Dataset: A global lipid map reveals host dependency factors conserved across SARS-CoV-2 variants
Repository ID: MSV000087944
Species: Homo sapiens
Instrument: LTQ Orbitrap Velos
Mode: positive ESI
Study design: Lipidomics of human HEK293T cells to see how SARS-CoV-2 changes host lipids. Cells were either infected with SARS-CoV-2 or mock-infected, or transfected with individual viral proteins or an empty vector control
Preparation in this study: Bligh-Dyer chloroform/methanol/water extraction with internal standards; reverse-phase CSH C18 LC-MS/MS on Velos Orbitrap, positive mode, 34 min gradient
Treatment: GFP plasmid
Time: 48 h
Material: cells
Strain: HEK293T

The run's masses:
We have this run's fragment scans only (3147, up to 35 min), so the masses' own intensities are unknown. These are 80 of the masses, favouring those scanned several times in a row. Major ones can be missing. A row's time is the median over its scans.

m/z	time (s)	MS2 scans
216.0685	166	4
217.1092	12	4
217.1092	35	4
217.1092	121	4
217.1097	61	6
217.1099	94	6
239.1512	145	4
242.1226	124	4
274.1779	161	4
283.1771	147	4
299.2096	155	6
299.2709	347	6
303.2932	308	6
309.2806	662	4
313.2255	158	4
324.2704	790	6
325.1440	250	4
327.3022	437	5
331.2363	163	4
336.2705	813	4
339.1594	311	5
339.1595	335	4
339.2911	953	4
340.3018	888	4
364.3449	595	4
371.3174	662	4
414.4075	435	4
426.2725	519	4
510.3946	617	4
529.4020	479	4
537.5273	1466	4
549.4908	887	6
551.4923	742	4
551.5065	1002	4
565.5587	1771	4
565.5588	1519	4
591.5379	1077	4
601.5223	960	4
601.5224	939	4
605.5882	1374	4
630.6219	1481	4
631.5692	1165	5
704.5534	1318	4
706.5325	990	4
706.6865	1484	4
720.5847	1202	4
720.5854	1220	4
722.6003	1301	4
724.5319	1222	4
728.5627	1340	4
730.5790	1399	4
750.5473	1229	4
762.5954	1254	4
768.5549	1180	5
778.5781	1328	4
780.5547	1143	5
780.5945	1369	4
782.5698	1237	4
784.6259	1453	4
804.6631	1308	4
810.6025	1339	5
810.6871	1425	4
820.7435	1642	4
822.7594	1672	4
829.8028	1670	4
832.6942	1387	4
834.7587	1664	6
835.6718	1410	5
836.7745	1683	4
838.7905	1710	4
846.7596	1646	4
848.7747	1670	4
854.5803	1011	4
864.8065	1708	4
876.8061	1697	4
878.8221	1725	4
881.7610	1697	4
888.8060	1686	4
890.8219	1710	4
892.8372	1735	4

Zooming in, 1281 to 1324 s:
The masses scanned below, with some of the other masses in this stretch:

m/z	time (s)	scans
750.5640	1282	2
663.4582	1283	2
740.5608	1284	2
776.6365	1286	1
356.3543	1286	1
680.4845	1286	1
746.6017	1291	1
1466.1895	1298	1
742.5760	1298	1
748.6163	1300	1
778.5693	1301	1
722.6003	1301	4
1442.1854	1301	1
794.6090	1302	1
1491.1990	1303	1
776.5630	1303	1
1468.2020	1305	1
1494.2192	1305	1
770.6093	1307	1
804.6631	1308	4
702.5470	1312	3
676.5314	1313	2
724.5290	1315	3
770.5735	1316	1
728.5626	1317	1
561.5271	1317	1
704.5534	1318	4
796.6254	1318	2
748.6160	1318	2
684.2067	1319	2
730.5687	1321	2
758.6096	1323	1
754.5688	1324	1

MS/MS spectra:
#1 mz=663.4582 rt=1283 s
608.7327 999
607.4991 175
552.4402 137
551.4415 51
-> The ion is C42H64O4P+. This scan alone may not settle the call. Much of the strong signal is not assigned to this ion.

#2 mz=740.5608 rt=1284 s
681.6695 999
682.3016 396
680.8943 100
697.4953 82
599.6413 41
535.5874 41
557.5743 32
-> The ion is C40H80NNaO7P+. This scan alone may not settle the call. Much of the strong signal is not assigned to this ion.

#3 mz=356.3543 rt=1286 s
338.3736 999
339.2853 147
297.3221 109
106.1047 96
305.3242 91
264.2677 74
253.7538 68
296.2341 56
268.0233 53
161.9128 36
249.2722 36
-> The ion is C22H46NO2+. Much of the strong signal is not assigned to this ion.

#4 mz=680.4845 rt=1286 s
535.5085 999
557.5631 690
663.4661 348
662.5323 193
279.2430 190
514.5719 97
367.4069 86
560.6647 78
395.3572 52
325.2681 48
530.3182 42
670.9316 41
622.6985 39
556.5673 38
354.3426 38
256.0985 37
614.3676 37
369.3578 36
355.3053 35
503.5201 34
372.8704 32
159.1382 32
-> Best ion formula, uncertain: C42H67NO4P+. This ion alone may not settle the call.

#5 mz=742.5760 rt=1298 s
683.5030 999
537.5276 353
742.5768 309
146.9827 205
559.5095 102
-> Neutral losses: C3H9N to 683.5030. Best ion formula, uncertain: C40H82NNaO7P+. Confidence 0.71. Class: Glycerophospholipids.

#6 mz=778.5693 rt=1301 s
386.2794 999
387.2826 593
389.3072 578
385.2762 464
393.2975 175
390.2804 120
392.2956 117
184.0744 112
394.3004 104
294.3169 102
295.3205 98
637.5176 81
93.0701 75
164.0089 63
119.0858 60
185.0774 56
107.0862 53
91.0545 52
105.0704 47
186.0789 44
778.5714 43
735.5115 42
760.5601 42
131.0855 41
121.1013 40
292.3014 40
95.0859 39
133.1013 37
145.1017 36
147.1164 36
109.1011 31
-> Fragments with one fitting formula: 119.0858 C9H11+, 107.0862 C8H11+, 93.0701 C7H9+, 91.0545 C7H7+. No confident formula. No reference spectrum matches.

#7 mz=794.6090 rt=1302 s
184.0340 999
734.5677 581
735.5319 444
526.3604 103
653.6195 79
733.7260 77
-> Best ion formula, uncertain: C46H85NO7P+. This scan alone may not settle the call.

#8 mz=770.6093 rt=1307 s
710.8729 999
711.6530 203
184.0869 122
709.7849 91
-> Best ion formula, uncertain: C44H85NO7P+. This scan alone may not settle the call. Much of the strong signal is not assigned to this ion.

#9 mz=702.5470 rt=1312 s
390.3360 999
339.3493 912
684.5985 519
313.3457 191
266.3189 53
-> Best ion formula, uncertain: C39H77NO7P+. This scan alone may not settle the call.

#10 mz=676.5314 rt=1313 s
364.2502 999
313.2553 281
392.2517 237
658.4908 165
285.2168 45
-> Best ion formula, uncertain: C37H75NO7P+. This scan alone may not settle the call. Confidence 0.80.

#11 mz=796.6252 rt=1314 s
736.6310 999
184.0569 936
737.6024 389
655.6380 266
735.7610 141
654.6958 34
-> Best ion formula, uncertain: C46H87NO7P+. This scan alone may not settle the call.

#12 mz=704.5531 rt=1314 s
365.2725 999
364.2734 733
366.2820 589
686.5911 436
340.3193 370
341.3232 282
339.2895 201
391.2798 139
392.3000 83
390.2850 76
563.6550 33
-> Best ion formula, uncertain: C39H77NO7P+. What was isolated is the M+2 isotope of that ion.

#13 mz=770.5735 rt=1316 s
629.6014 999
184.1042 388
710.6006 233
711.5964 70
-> Best ion formula, uncertain: C43H81NO8P+.

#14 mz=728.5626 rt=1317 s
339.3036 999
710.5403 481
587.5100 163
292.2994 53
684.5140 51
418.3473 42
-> Best ion formula, uncertain: C41H79NO7P+. This scan alone may not settle the call.

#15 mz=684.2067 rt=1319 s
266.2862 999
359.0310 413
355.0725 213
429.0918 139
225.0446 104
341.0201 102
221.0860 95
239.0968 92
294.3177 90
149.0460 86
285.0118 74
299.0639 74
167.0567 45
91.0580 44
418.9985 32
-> Likely siloxane background ion. Confidence 0.95.

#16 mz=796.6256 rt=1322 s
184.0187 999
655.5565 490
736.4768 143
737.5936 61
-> Best ion formula, uncertain: C46H87NO7P+. Much of the strong signal is not assigned to this ion.

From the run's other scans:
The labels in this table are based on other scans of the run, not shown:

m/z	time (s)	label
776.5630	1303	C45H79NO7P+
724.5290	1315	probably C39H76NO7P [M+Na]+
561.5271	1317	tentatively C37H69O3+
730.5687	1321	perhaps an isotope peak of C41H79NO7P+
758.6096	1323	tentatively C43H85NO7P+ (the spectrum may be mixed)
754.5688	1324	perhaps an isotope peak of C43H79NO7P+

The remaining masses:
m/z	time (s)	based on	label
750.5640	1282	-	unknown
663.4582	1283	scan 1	probably C42H64O4P+ (the spectrum may be mixed)
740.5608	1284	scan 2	probably C40H80NNaO7P+ (the spectrum may be mixed)
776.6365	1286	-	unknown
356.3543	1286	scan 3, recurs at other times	probably C22H46NO2+ (the spectrum may be mixed) (perhaps background, or a peak's tail)
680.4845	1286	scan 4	tentatively C42H67NO4P+
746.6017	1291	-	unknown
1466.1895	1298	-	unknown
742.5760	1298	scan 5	tentatively C40H82NNaO7P+
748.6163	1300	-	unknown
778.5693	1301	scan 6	unknown
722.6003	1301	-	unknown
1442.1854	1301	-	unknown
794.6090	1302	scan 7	tentatively C46H85NO7P+
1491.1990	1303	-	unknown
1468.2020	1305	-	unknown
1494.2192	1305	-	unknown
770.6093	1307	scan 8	tentatively C44H85NO7P+ (the spectrum may be mixed)
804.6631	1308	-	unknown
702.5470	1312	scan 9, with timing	probably [M+H]+ of the molecule that gives 724.5290 (C39H76NO7P)
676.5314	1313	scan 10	tentatively C37H75NO7P+
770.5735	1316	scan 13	tentatively C43H81NO8P+
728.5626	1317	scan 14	tentatively C41H79NO7P+
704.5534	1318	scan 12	perhaps an isotope peak of C39H77NO7P+
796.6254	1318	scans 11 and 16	tentatively C46H87NO7P+
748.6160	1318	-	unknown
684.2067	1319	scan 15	probably a siloxane background ion

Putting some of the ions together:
- At 1315 s, 2 masses probably come from one molecule, C39H76NO7P: 724.5290 [M+Na]+ and 702.5470 [M+H]+.